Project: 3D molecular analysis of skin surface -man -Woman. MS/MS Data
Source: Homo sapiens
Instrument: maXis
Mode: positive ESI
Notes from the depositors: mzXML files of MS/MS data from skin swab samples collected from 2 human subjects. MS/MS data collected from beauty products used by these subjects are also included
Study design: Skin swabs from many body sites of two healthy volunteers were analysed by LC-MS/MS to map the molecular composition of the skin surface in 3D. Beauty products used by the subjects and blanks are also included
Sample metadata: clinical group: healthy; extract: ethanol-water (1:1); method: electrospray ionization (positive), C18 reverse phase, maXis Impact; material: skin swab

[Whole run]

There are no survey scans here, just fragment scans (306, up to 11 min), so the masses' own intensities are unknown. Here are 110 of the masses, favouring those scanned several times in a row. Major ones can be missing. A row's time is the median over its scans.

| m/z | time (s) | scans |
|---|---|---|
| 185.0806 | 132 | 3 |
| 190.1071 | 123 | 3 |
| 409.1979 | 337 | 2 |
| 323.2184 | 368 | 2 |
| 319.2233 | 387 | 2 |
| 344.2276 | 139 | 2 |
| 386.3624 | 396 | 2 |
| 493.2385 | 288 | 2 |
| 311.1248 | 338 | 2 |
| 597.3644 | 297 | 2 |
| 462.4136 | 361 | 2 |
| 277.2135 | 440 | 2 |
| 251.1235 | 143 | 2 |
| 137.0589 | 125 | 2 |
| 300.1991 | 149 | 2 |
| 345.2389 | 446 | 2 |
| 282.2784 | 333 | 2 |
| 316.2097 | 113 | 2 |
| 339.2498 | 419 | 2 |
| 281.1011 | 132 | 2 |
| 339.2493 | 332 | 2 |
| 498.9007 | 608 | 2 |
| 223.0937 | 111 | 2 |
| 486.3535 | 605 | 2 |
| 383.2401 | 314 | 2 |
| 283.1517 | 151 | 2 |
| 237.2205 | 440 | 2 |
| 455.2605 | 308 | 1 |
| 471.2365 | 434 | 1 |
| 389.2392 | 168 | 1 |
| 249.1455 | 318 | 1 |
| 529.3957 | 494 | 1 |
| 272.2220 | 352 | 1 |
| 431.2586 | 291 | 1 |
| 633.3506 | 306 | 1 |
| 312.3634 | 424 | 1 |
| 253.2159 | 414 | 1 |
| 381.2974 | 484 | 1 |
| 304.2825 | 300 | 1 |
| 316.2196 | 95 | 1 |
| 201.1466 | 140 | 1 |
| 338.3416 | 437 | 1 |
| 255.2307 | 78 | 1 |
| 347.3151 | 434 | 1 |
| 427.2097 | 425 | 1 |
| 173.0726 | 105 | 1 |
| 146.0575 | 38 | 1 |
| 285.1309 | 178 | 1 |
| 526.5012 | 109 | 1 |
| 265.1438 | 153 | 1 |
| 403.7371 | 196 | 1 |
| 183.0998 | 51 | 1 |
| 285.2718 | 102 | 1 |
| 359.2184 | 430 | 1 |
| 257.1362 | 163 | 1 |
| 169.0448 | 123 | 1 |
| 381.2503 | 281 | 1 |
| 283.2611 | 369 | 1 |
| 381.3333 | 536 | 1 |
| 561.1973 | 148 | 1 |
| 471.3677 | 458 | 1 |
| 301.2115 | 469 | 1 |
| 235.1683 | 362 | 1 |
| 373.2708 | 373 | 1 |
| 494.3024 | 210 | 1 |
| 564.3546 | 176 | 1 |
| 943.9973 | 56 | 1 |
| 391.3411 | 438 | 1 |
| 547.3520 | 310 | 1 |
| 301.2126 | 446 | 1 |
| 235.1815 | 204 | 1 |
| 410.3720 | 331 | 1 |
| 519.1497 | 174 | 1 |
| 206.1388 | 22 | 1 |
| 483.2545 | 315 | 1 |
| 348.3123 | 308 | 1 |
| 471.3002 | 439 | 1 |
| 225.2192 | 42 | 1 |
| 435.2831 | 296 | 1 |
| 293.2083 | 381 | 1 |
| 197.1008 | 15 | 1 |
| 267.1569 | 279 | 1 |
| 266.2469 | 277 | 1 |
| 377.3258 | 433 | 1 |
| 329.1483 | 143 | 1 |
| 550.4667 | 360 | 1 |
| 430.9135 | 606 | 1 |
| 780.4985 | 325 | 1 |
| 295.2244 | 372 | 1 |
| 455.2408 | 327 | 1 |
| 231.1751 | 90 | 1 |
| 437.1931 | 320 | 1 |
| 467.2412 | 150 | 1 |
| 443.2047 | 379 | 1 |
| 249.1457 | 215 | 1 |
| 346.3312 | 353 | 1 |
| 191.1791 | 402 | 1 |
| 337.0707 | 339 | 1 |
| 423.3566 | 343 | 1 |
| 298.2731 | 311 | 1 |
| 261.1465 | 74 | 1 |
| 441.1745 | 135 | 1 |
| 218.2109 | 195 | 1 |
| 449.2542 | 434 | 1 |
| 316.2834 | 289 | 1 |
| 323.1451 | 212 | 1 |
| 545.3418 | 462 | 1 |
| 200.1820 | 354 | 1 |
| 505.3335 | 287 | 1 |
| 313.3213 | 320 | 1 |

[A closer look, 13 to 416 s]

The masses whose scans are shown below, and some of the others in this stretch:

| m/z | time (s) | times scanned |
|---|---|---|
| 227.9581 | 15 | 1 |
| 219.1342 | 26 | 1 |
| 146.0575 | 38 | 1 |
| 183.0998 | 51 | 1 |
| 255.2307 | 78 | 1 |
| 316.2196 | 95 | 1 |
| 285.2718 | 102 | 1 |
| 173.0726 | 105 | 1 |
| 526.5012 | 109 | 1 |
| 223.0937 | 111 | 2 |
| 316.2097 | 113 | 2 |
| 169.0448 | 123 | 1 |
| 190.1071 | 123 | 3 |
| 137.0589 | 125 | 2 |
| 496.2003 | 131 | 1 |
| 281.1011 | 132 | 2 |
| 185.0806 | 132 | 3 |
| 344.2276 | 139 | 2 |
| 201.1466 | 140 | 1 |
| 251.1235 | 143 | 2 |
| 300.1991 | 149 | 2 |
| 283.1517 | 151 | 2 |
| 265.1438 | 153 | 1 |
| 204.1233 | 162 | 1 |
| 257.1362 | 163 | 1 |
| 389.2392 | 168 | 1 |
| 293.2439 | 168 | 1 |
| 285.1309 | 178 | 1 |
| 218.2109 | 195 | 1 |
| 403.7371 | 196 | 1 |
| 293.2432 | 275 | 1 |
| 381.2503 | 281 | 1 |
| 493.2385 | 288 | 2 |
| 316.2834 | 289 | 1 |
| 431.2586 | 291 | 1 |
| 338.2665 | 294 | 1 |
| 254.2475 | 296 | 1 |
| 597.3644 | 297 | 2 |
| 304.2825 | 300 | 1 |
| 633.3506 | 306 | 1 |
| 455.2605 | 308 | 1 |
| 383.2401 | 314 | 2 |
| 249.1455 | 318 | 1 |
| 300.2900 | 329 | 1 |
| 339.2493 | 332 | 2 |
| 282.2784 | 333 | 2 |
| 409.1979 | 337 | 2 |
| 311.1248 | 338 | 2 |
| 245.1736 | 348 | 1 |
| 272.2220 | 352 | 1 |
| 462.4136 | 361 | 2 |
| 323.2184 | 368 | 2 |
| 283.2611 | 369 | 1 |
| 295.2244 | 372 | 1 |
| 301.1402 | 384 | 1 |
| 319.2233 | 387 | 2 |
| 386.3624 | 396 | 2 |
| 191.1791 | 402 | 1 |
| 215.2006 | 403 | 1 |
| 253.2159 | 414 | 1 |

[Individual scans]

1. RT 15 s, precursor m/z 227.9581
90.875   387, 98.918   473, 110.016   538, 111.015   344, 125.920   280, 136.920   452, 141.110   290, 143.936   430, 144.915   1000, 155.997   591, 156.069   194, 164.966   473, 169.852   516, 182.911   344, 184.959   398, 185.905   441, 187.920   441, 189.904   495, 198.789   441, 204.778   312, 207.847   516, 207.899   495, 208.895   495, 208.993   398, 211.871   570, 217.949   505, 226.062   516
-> Reads as inorganic or metal-containing ion.

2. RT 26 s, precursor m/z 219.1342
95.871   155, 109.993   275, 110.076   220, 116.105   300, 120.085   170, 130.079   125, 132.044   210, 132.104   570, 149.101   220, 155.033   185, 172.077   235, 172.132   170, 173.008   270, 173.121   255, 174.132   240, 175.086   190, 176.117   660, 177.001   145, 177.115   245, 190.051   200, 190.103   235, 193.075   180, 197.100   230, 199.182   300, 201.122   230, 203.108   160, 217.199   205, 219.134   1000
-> Tentative composition C9H19N2O4+. A better scan would help confirm this. Some main peaks are unassigned, so the spectrum may be mixed.

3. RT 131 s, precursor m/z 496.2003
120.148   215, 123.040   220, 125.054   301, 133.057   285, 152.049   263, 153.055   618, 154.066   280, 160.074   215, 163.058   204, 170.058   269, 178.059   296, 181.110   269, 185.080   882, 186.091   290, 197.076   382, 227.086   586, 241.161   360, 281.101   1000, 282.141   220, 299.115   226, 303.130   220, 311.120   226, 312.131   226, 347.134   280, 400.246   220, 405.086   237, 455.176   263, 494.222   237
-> Tentative composition C20H34NO13+.
Assigned peaks:
m/z 152.049 C11H6N+
m/z 153.055 C8H9O3+
m/z 154.066 C11H8N+
m/z 185.080 C9H13O4+
m/z 186.091 C12H12NO+
m/z 227.086 C18H11+
m/z 241.161 C17H21O+
m/z 303.130 C10H23O10+ loss of C10H11NO3
m/z 312.131 C11H22NO9+ loss of C9H12O4
m/z 347.134 C15H23O9+ loss of C5H11NO4
m/z 455.176 C18H31O13+ loss of C2H3N

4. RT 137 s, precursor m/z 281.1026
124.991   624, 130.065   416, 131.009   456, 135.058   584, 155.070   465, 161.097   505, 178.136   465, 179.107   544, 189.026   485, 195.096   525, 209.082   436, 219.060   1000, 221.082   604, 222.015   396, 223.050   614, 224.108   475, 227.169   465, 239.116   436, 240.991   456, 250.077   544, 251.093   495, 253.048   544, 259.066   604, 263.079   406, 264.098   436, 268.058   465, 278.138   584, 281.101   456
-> Tentative composition C14H17O6+. Possibly formed in the source. Some main peaks are unassigned, so the spectrum may be mixed.

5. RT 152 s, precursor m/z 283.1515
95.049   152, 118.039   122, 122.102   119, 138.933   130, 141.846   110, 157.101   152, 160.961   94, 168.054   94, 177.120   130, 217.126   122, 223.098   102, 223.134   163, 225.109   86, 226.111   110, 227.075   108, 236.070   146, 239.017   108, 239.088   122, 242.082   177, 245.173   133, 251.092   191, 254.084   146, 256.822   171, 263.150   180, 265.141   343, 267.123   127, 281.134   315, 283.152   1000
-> Tentative composition C15H23O5+. Another ion of the same compound would help confirm this. Some main peaks are unassigned, so the spectrum may be mixed.

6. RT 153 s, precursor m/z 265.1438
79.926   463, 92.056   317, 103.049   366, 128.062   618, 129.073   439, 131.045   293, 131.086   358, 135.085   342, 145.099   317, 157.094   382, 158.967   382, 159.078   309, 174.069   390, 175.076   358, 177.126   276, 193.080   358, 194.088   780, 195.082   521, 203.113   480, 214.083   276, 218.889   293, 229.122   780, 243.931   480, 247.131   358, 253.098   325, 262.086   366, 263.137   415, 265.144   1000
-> The ion is C15H21O4+. Some main peaks are unassigned, so the spectrum may be mixed.

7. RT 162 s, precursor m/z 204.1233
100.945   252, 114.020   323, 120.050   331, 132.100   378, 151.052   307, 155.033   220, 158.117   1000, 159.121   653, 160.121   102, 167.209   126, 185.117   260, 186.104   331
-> Tentative composition C9H18NO4+. A better scan would help confirm this. Some main peaks are unassigned, so the spectrum may be mixed.

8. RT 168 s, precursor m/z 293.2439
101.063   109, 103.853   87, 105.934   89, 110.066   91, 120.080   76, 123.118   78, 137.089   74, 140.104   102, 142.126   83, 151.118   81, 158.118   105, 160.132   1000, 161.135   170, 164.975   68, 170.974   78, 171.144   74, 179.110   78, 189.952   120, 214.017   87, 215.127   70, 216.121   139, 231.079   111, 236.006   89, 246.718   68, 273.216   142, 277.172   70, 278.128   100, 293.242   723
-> Tentatively Edetol, CC(O)CN(CCN(CC(C)O)CC(C)O)CC(C)O (C14H32N2O4, [M+H]+).
Assigned peaks:
m/z 120.080 C8H10N+
m/z 123.118 C9H15+
m/z 158.118 C8H16NO2+
m/z 160.132 C8H18NO2+ loss of C6H15NO2
m/z 293.242 C14H33N2O4+ precursor
Ranked candidates for C14H32N2O4 [M+H]+:
0.61 Edetol, CC(O)CN(CCN(CC(C)O)CC(C)O)CC(C)O
0.13 OCCCN(CCCO)CCN(CCCO)CCCO
0.26 not listed

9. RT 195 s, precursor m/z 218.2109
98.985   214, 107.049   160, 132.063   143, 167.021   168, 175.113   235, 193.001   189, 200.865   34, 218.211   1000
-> Tentative composition C12H28NO2+.

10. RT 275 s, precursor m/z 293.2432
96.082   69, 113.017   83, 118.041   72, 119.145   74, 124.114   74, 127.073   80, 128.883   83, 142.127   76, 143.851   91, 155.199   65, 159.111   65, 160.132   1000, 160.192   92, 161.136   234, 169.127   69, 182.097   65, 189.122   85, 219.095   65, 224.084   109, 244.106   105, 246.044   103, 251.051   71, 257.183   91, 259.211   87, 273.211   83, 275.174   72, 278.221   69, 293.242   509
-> Tentatively Edetol, CC(O)CN(CCN(CC(C)O)CC(C)O)CC(C)O (C14H32N2O4, [M+H]+).
Assigned peaks:
m/z 96.082 C6H10N+
m/z 160.132 C8H18NO2+ loss of C6H15NO2
m/z 293.242 C14H33N2O4+ precursor
Ranked candidates for C14H32N2O4 [M+H]+:
0.61 Edetol, CC(O)CN(CCN(CC(C)O)CC(C)O)CC(C)O
0.06 OCCCN(CCCO)CCN(CCCO)CCCO
0.33 not listed

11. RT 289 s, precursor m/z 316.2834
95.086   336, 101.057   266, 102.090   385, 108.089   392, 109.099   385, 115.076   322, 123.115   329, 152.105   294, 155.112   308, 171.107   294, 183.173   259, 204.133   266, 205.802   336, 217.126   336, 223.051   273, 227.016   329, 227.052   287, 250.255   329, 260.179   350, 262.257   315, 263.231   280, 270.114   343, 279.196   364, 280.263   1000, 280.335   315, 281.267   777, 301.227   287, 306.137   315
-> Tentative composition C18H38NO3+. Some main peaks are unassigned, so the spectrum may be mixed.

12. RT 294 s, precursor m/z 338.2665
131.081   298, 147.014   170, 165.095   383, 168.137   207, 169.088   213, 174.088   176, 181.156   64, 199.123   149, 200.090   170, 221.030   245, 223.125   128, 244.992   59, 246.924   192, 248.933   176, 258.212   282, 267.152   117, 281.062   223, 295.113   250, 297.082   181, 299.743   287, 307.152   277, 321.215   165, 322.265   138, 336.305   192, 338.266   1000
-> Tentative composition C18H37NNaO3+. Another ion of the same compound would help confirm this. Some main peaks are unassigned, so the spectrum may be mixed.

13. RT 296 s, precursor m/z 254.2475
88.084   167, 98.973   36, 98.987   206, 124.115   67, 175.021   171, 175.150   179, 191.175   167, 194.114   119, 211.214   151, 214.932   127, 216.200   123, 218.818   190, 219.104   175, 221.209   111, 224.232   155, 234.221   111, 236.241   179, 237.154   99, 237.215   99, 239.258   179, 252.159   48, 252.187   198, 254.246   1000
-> Tentative composition C16H32NO+. Another ion of the same compound would help confirm this. Some main peaks are unassigned, so the spectrum may be mixed.

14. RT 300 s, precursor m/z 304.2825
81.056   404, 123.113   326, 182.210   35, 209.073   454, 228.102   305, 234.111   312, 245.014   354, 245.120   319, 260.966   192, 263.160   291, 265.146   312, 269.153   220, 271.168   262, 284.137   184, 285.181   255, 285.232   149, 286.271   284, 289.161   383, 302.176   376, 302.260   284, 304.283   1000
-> Tentative composition C17H38NO3+. A better scan would help confirm this. Some main peaks are unassigned, so the spectrum may be mixed.

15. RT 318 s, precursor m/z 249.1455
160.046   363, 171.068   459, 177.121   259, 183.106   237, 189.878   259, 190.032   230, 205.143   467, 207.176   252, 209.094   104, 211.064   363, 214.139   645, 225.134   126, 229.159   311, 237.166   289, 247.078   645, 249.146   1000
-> Tentative composition C13H22NaO3+. Another ion of the same compound would help confirm this. Some main peaks are unassigned, so the spectrum may be mixed.

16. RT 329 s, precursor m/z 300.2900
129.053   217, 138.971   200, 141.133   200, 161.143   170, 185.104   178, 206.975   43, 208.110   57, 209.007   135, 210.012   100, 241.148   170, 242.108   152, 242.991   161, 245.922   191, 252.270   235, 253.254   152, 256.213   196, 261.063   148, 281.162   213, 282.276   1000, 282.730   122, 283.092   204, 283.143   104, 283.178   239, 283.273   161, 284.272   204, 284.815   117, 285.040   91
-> Tentative composition C18H38NO2+. Some main peaks are unassigned, so the spectrum may be mixed.

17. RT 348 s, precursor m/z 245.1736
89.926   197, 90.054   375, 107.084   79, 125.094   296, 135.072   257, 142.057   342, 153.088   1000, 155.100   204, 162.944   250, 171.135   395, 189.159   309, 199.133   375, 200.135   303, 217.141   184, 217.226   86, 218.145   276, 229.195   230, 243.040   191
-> Tentative composition C13H25O4+. A better scan would help confirm this. Some main peaks are unassigned, so the spectrum may be mixed.

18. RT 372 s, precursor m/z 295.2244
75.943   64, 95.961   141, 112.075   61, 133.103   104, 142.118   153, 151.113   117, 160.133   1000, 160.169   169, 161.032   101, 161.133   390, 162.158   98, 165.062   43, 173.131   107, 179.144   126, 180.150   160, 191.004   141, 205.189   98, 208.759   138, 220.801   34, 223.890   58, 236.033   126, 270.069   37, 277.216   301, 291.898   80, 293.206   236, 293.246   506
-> Tentative composition C18H31O3+. A better scan would help confirm this. Some main peaks are unassigned, so the spectrum may be mixed.

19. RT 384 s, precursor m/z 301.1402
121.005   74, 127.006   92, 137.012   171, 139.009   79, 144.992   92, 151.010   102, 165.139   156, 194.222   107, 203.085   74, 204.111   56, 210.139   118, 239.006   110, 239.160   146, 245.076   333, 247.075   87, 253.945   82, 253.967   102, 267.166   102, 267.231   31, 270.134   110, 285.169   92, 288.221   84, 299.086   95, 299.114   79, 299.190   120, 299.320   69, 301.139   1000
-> Tentative composition C16H22NaO4+. Another ion of the same compound would help confirm this. Some main peaks are unassigned, so the spectrum may be mixed.

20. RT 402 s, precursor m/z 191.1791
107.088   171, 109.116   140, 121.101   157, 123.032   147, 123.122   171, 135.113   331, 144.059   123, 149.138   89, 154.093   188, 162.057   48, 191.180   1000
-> Tentative composition C14H23+.

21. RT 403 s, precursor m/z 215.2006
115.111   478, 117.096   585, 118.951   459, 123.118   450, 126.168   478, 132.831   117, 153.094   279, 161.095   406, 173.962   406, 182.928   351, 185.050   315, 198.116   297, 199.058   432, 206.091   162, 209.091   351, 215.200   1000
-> Tentative composition C13H27O2+. A better scan would help confirm this. Some main peaks are unassigned, so the spectrum may be mixed.

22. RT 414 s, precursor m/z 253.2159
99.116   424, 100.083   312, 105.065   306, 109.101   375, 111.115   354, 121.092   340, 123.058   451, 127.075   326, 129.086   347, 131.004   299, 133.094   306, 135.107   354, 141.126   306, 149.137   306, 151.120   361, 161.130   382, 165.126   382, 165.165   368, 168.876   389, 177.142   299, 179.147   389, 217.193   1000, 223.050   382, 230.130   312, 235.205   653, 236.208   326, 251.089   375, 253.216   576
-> Tentative composition C16H29O2+. Some main peaks are unassigned, so the spectrum may be mixed.

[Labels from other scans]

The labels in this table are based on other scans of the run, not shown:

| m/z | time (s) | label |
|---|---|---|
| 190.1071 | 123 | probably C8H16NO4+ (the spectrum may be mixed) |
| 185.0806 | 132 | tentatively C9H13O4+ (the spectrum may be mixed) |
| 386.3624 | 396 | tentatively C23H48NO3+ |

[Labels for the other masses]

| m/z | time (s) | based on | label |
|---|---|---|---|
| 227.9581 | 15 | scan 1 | probably an inorganic or metal-containing ion |
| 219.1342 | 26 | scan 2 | tentatively C9H19N2O4+ (the spectrum may be mixed) |
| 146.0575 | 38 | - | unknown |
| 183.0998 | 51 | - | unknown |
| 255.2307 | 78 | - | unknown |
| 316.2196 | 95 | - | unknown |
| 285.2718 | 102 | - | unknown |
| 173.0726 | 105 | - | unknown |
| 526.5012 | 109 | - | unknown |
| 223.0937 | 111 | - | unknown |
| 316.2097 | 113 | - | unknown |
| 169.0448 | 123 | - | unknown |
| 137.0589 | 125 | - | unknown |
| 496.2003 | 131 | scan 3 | tentatively C20H34NO13+ |
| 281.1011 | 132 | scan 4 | tentatively C14H17O6+ (the spectrum may be mixed) |
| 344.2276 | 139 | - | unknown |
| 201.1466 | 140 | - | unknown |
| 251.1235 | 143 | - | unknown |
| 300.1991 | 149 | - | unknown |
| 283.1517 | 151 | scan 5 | tentatively C15H23O5+ (the spectrum may be mixed) |
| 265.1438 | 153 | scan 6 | probably C15H21O4+ (the spectrum may be mixed) |
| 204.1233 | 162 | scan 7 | tentatively C9H18NO4+ (the spectrum may be mixed) |
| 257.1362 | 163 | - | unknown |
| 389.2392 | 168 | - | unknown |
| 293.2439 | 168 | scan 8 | tentatively Edetol, C14H32N2O4 [M+H]+, usually a lab contaminant |
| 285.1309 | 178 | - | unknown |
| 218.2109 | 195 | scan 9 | tentatively C12H28NO2+ |
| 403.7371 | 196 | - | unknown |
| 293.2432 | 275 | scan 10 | tentatively Edetol, C14H32N2O4 [M+H]+, usually a lab contaminant |
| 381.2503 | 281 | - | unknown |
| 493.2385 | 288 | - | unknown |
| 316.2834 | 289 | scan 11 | tentatively C18H38NO3+ (the spectrum may be mixed) |
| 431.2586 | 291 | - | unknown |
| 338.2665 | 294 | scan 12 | tentatively C18H37NNaO3+ (the spectrum may be mixed) |
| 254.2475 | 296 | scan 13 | tentatively C16H32NO+ (the spectrum may be mixed) |
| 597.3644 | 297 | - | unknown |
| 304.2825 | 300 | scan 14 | tentatively C17H38NO3+ (the spectrum may be mixed) |
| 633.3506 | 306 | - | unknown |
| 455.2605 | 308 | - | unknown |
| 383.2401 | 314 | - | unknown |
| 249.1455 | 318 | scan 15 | tentatively C13H22NaO3+ (the spectrum may be mixed) |
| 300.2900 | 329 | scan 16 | tentatively C18H38NO2+ (the spectrum may be mixed) |
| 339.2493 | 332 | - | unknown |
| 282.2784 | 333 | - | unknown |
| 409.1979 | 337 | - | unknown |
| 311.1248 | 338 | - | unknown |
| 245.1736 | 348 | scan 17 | tentatively C13H25O4+ (the spectrum may be mixed) |
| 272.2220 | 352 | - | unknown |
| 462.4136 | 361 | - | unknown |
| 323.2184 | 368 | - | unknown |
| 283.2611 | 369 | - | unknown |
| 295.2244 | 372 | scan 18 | tentatively C18H31O3+ (the spectrum may be mixed) |
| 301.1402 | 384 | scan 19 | tentatively C16H22NaO4+ (the spectrum may be mixed) |
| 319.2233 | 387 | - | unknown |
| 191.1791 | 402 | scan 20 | tentatively C14H23+ |
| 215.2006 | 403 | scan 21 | tentatively C13H27O2+ (the spectrum may be mixed) |
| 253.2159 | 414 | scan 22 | tentatively C16H29O2+ (the spectrum may be mixed) |